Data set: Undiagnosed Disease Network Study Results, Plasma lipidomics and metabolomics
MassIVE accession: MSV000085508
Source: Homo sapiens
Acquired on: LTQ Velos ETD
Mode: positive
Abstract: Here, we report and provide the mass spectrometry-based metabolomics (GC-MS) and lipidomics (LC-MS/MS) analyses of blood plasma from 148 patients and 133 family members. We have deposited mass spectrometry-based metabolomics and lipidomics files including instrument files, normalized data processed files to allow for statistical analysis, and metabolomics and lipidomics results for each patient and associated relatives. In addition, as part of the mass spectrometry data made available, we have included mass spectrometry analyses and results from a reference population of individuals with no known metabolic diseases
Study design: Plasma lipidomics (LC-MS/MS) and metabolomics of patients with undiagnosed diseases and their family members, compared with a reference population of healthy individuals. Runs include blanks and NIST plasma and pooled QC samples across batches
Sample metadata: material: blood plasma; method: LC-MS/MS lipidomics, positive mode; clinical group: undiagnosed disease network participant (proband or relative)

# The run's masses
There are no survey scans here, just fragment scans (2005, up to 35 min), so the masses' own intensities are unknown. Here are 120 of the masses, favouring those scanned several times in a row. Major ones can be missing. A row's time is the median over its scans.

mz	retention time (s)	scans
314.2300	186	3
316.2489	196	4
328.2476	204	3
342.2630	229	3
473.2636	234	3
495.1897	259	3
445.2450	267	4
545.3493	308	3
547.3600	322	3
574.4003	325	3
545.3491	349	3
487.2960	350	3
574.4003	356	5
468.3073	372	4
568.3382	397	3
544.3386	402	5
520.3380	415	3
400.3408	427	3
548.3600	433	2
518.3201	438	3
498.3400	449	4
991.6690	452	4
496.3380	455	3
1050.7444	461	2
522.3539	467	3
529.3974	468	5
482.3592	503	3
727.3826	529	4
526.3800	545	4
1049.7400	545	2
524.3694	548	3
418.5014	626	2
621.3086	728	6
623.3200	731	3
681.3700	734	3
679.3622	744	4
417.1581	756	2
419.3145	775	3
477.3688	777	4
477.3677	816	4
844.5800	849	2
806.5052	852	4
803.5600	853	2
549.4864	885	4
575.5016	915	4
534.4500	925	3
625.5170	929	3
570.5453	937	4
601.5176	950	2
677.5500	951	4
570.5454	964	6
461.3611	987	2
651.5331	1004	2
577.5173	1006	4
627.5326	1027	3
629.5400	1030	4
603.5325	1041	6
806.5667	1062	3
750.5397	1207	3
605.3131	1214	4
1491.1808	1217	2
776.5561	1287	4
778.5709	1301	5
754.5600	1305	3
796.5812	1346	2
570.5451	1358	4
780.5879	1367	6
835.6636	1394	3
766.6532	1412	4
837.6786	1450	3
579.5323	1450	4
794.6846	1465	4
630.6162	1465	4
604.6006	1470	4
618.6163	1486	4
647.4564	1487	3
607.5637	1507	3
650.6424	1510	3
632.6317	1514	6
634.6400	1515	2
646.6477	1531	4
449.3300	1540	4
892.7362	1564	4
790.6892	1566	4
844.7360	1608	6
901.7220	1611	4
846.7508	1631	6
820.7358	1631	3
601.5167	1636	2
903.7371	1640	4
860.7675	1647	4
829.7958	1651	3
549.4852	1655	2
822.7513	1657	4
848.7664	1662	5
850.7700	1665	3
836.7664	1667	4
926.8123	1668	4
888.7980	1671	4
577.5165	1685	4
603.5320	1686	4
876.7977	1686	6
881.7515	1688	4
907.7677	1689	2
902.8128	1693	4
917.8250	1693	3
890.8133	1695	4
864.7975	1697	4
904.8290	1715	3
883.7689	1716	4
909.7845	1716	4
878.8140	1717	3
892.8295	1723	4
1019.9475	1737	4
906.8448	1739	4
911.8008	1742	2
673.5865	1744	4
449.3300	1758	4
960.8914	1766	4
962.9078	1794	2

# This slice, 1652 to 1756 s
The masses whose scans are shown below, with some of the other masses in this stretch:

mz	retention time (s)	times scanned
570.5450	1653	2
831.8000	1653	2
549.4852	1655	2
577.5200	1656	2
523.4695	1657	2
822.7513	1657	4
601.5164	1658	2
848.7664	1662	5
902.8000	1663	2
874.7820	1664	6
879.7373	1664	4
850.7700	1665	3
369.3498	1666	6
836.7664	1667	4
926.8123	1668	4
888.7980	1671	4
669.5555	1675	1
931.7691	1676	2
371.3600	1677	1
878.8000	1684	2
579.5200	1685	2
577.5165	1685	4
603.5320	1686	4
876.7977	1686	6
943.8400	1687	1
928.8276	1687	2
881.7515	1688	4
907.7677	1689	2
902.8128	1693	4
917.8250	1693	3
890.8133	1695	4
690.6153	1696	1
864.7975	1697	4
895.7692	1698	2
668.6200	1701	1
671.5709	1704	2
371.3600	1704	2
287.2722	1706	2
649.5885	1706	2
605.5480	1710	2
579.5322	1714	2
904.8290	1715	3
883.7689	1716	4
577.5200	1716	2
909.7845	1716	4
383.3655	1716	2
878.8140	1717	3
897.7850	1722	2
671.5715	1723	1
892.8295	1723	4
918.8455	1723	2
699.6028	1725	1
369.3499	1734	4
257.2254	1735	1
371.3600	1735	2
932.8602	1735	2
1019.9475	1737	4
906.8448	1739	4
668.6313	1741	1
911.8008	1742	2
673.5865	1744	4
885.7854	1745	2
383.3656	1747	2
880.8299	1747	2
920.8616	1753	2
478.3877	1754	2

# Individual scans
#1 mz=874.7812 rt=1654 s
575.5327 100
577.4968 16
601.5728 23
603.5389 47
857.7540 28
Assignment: Tentative composition C55H104NO6+.

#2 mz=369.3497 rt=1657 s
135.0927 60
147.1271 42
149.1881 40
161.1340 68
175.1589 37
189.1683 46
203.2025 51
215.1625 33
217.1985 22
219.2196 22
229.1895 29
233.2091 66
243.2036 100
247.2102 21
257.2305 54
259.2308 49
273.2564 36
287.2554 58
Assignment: Composition C27H45+; not identified further. A better scan would help confirm this. Some main peaks are unassigned, so the spectrum may be mixed.

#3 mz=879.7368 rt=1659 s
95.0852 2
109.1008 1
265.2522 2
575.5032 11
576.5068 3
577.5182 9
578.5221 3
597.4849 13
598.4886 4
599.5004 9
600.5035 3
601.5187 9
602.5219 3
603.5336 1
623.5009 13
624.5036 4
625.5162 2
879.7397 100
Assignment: Ion C55H100NaO6+, likely [M+Na]+ of C55H100O6; structure open. Confidence 0.99. Likely class: Glycerolipids.
Peak formulas, by exact mass:
879.7397: C55H100NaO6+ (precursor)
623.5009: C39H68NaO4+
603.5336: C39H71O4+
601.5187: C39H69O4+
577.5182: C37H69O4+
575.5032: C37H67O4+
265.2522: C18H33O+
109.1008: C8H13+
95.0852: C7H11+

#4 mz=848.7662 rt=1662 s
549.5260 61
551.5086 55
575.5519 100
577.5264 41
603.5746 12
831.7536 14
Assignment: Composition C53H102NO6+; not identified further. A better scan would help confirm this.

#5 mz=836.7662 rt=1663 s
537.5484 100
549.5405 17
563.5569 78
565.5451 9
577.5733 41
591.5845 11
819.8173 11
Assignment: Tentative composition C52H102NO6+. A better scan would help confirm this.

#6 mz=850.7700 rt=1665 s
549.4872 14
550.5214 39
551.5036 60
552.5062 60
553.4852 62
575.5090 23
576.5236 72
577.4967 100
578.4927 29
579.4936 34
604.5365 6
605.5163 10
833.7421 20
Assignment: Tentative composition C53H102NO6+. What was isolated is the M+2 isotope of that ion.

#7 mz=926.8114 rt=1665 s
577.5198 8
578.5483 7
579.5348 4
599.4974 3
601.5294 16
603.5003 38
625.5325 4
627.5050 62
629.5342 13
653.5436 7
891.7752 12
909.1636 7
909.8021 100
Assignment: Tentative composition C59H108NO6+. Some main peaks are unassigned, so the spectrum may be mixed.

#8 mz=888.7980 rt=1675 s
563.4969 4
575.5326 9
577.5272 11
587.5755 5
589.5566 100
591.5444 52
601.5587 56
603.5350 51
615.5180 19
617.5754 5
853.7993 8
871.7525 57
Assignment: Ion C56H106NO6+, likely [M+NH4]+ of C56H102O6; structure open.

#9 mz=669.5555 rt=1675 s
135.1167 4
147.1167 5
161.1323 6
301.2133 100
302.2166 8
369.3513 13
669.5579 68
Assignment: A weak lead: CE 18:3, C45H74O2, [M+Na]+. Confidence 0.55.
Peak formulas, by exact mass:
669.5579: C45H74NaO2+ (precursor)
369.3513: C27H45+
301.2133: C18H30NaO2+
161.1323: C12H17+
147.1167: C11H15+

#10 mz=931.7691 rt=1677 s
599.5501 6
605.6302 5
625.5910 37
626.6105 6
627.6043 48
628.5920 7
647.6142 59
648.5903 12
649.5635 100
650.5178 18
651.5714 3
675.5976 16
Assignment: Composition C59H104NaO6+; not identified further. A better scan would help confirm this.

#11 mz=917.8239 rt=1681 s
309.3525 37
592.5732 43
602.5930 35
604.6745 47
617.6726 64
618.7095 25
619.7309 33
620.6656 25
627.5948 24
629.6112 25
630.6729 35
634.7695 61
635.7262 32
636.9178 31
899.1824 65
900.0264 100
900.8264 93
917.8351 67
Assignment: Tentative composition C57H109N2O6+. A better scan would help confirm this.

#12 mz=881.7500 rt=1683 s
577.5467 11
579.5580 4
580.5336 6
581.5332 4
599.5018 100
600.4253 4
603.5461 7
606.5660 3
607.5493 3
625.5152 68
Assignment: Ion C55H102NaO6+, likely [M+Na]+ of C55H102O6; structure open. Confidence 0.83. Likely class: Glycerolipids. A better scan would help confirm this.
Peak formulas, by exact mass:
625.5152: C39H70NaO4+
603.5461: C41H72NaO+

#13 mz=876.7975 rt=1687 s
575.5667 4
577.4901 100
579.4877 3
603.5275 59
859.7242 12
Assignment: Appears at about the same time as scan 12, and together they fit one molecule, C55H102O6, as [M+Na]+ there and [M+NH4]+ here. The ion is then C55H106NO6+.

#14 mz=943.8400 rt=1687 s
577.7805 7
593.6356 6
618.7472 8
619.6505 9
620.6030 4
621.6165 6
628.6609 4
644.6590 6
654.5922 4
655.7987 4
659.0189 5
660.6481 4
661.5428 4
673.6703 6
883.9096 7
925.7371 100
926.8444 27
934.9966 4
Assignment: Tentative composition C59H111N2O6+. This ion alone may not settle the call.

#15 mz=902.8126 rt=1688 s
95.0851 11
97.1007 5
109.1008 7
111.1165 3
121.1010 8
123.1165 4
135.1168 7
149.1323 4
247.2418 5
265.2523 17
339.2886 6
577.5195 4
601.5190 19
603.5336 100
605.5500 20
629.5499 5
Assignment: Lipid: TG 54:3 (C57H104O6, [M+NH4]+).
Peak formulas, by exact mass:
629.5499: C41H73O4+
605.5500: C39H73O4+
603.5336: C39H71O4+
601.5190: C39H69O4+
577.5195: C37H69O4+
339.2886: C21H39O3+
265.2523: C18H33O+
247.2418: C18H31+
149.1323: C11H17+
135.1168: C10H15+
123.1165: C9H15+
121.1010: C9H13+
109.1008: C8H13+
97.1007: C7H13+
95.0851: C7H11+

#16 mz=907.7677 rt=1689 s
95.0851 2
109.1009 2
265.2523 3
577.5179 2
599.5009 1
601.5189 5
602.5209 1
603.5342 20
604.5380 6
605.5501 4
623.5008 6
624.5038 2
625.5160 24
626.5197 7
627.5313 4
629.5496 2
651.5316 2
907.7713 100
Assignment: Appears at about the same time as scan 15, and together they fit one molecule, C57H104O6, as [M+NH4]+ there and [M+Na]+ here. So this ion is probably C57H104NaO6+.
Peak formulas, by exact mass:
907.7713: C57H104NaO6+ (precursor)
651.5316: C41H72NaO4+
629.5496: C41H73O4+
623.5008: C39H68NaO4+
605.5501: C39H73O4+
603.5342: C39H71O4+
601.5189: C39H69O4+
577.5179: C37H69O4+
265.2523: C18H33O+
109.1009: C8H13+
95.0851: C7H11+

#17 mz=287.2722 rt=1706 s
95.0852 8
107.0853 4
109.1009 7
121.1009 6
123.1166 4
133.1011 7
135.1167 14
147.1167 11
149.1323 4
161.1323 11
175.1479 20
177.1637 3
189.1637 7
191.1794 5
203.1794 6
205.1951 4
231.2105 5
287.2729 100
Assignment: Composition C21H35+; not identified further. Confidence 0.99.
Peak formulas, by exact mass:
287.2729: C21H35+ (precursor)
231.2105: C17H27+ (loss of C4H8)
205.1951: C15H25+ (loss of C6H10)
203.1794: C15H23+ (loss of C6H12)
191.1794: C14H23+ (loss of C7H12)
189.1637: C14H21+ (loss of C7H14)
177.1637: C13H21+
175.1479: C13H19+
161.1323: C12H17+
149.1323: C11H17+
147.1167: C11H15+
135.1167: C10H15+
133.1011: C10H13+
123.1166: C9H15+
121.1009: C9H13+
109.1009: C8H13+
107.0853: C8H11+
95.0852: C7H11+

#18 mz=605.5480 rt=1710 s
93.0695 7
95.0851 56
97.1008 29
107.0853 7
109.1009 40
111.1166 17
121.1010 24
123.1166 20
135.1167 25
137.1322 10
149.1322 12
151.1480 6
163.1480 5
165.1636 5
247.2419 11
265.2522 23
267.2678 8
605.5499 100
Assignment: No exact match. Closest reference: DG 34:1 ([M+H-H2O]+ 577.5190), shifted by +28.0313 (+C2H4). Ion formula C39H73O4+. The formula is firmer than the structure.
Peak formulas, by exact mass:
605.5499: C39H73O4+ (precursor)
267.2678: C18H35O+
265.2522: C18H33O+
247.2419: C18H31+
165.1636: C12H21+
163.1480: C12H19+
151.1480: C11H19+
149.1322: C11H17+
137.1322: C10H17+
135.1167: C10H15+
123.1166: C9H15+
121.1010: C9H13+
111.1166: C8H15+
109.1009: C8H13+
107.0853: C8H11+
97.1008: C7H13+
95.0851: C7H11+
93.0695: C7H9+

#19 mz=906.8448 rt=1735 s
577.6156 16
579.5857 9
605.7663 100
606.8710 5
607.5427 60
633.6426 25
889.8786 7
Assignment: Tentative composition C57H112NO6+.

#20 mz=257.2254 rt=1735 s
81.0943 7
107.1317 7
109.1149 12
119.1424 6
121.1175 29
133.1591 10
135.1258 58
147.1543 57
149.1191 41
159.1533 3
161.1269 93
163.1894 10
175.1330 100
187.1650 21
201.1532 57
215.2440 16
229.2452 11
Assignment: Composition C19H29+; not identified further. A better scan would help confirm this. Some main peaks are unassigned, so the spectrum may be mixed.

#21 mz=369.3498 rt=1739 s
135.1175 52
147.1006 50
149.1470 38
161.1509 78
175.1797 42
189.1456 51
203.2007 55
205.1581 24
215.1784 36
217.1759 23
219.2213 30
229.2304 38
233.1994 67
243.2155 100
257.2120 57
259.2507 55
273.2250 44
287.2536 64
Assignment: Composition C27H45+; not identified further. A better scan would help confirm this. Some main peaks are unassigned, so the spectrum may be mixed.

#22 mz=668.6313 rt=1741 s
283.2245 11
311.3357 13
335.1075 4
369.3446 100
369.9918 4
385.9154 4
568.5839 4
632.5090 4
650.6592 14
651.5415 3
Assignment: Composition C45H82NO2+; not identified further. Some main peaks are unassigned, so the spectrum may be mixed.

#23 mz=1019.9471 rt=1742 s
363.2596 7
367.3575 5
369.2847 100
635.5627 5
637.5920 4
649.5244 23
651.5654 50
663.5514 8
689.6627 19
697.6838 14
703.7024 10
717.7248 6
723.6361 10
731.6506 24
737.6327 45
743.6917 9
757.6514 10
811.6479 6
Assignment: Tentative composition C72H123O2+. A better scan would help confirm this. Some main peaks are unassigned, so the spectrum may be mixed.

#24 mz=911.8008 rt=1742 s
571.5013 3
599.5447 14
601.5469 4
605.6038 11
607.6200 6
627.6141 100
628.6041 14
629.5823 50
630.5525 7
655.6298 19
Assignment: Composition C57H108NaO6+; not identified further. A better scan would help confirm this.

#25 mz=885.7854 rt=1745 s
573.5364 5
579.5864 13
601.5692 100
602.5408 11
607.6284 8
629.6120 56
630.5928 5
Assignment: Composition C55H106NaO6+; not identified further. A better scan would help confirm this.

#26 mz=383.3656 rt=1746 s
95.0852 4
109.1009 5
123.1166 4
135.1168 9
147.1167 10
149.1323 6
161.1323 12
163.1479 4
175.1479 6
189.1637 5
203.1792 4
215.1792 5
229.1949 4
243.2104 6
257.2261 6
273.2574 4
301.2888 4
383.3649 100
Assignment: Composition C28H47+; not identified further. Confidence 1.00. Likely class: Steroids and steroid derivatives.
Peak formulas, by exact mass:
383.3649: C28H47+ (precursor)
301.2888: C22H37+ (loss of C6H10)
273.2574: C20H33+
257.2261: C19H29+
243.2104: C18H27+
229.1949: C17H25+
215.1792: C16H23+
203.1792: C15H23+
189.1637: C14H21+
175.1479: C13H19+
163.1479: C12H19+
161.1323: C12H17+
149.1323: C11H17+
147.1167: C11H15+
135.1168: C10H15+
123.1166: C9H15+
109.1009: C8H13+
95.0852: C7H11+

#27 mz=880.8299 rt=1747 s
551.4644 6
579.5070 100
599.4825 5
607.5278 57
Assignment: Tentative composition C55H110NO6+. Some main peaks are unassigned, so the spectrum may be mixed.

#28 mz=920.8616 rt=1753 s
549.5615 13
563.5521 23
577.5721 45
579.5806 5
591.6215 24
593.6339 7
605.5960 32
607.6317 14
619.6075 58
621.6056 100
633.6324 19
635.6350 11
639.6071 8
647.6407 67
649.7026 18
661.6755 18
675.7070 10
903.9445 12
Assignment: Tentative composition C58H114NO6+.

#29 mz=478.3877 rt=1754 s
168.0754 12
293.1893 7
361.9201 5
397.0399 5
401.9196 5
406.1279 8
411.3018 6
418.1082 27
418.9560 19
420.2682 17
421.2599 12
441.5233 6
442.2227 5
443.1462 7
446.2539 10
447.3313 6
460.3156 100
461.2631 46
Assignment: Tentative composition C29H52NO4+. A better scan would help confirm this. Some main peaks are unassigned, so the spectrum may be mixed.

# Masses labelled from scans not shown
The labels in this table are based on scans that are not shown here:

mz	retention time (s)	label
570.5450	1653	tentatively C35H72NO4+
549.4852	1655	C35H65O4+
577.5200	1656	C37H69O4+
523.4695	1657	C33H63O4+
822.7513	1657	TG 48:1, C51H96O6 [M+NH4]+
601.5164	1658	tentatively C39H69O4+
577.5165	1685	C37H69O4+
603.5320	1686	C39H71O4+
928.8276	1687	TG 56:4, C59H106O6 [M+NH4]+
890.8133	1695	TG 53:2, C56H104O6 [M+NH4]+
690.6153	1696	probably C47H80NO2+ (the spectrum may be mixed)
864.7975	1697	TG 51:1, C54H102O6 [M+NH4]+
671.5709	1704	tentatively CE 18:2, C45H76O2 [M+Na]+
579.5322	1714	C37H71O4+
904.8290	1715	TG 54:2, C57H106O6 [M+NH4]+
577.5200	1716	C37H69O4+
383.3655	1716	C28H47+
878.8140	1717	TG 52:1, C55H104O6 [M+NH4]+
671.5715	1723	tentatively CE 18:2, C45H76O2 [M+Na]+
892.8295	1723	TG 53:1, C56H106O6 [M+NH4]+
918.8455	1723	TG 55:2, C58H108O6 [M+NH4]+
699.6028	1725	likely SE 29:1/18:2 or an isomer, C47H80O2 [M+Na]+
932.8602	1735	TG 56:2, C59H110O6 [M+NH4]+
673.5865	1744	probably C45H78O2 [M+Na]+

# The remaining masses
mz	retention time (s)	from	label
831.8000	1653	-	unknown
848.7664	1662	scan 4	probably C53H102NO6+
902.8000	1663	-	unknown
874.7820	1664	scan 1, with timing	probably [M+NH4]+ of the molecule that gives 879.7373 (C55H100O6)
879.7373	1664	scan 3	probably C55H100O6 [M+Na]+
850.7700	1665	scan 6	perhaps an isotope peak of C53H102NO6+
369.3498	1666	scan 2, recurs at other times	probably C27H45+ (the spectrum may be mixed) (perhaps background, or a peak's tail)
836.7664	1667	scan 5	tentatively C52H102NO6+
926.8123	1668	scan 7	tentatively C59H108NO6+ (the spectrum may be mixed)
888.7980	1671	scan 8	probably C56H102O6 [M+NH4]+
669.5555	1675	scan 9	tentatively CE 18:3, C45H74O2 [M+Na]+
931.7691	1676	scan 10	probably C59H104NaO6+
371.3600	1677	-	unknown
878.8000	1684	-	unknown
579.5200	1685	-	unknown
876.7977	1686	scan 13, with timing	probably [M+NH4]+ of the molecule that gives 881.7515 (C55H102O6)
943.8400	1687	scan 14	tentatively C59H111N2O6+
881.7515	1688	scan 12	probably C55H102O6 [M+Na]+
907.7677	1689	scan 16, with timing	probably [M+Na]+ of the molecule that gives 902.8128 (TG 54:3)
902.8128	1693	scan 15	TG 54:3, C57H104O6 [M+NH4]+
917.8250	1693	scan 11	tentatively C57H109N2O6+
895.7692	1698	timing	probably [M+Na]+ of the molecule that gives 890.8133 (TG 53:2)
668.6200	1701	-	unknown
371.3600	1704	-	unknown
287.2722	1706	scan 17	C21H35+
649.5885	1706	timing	probably [M+H]+ of the molecule that gives 671.5709 (tentatively CE 18:2)
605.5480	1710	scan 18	C39H73O4+
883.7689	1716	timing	probably [M+Na]+ of the molecule that gives 878.8140 (TG 52:1)
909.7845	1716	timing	probably [M+Na]+ of the molecule that gives 904.8290 (TG 54:2)
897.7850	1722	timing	probably [M+Na]+ of the molecule that gives 892.8295 (TG 53:1)
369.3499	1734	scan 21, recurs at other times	probably C27H45+ (the spectrum may be mixed) (perhaps background, or a peak's tail)
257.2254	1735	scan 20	probably C19H29+ (the spectrum may be mixed)
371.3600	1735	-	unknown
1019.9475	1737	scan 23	tentatively C72H123O2+ (the spectrum may be mixed)
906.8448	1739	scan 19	tentatively C57H112NO6+
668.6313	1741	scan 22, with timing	probably [M+NH4]+ of the molecule that gives 673.5865 (C45H78O2)
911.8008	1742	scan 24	probably C57H108NaO6+
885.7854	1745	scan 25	probably C55H106NaO6+
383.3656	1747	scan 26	C28H47+
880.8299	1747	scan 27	tentatively C55H110NO6+ (the spectrum may be mixed)
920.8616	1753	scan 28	tentatively C58H114NO6+
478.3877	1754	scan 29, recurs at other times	tentatively C29H52NO4+ (the spectrum may be mixed) (perhaps background, or a peak's tail)

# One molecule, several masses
- At 1664 s, 2 masses probably come from one molecule, C55H100O6: 879.7373 [M+Na]+ and 874.7820 [M+NH4]+.
- At 1688 s, 2 masses probably come from one molecule, C55H102O6: 881.7515 [M+Na]+ and 876.7977 [M+NH4]+.
- At 1693 s, 2 masses probably come from one molecule, TG 54:3 (C57H104O6): 902.8128 [M+NH4]+ and 907.7677 [M+Na]+.
- At 1695 s, 2 masses probably come from one molecule, TG 53:2 (C56H104O6): 890.8133 [M+NH4]+ and 895.7692 [M+Na]+.
- At 1704 s, 2 masses probably come from one molecule, tentatively CE 18:2 (C45H76O2): 671.5709 [M+Na]+ and 649.5885 [M+H]+.
- At 1715 s, 2 masses probably come from one molecule, TG 54:2 (C57H106O6): 904.8290 [M+NH4]+ and 909.7845 [M+Na]+.
- At 1717 s, 2 masses probably come from one molecule, TG 52:1 (C55H104O6): 878.8140 [M+NH4]+ and 883.7689 [M+Na]+.
- At 1723 s, 2 masses probably come from one molecule, TG 53:1 (C56H106O6): 892.8295 [M+NH4]+ and 897.7850 [M+Na]+.
- At 1744 s, 2 masses probably come from one molecule, C45H78O2: 673.5865 [M+Na]+ and 668.6313 [M+NH4]+.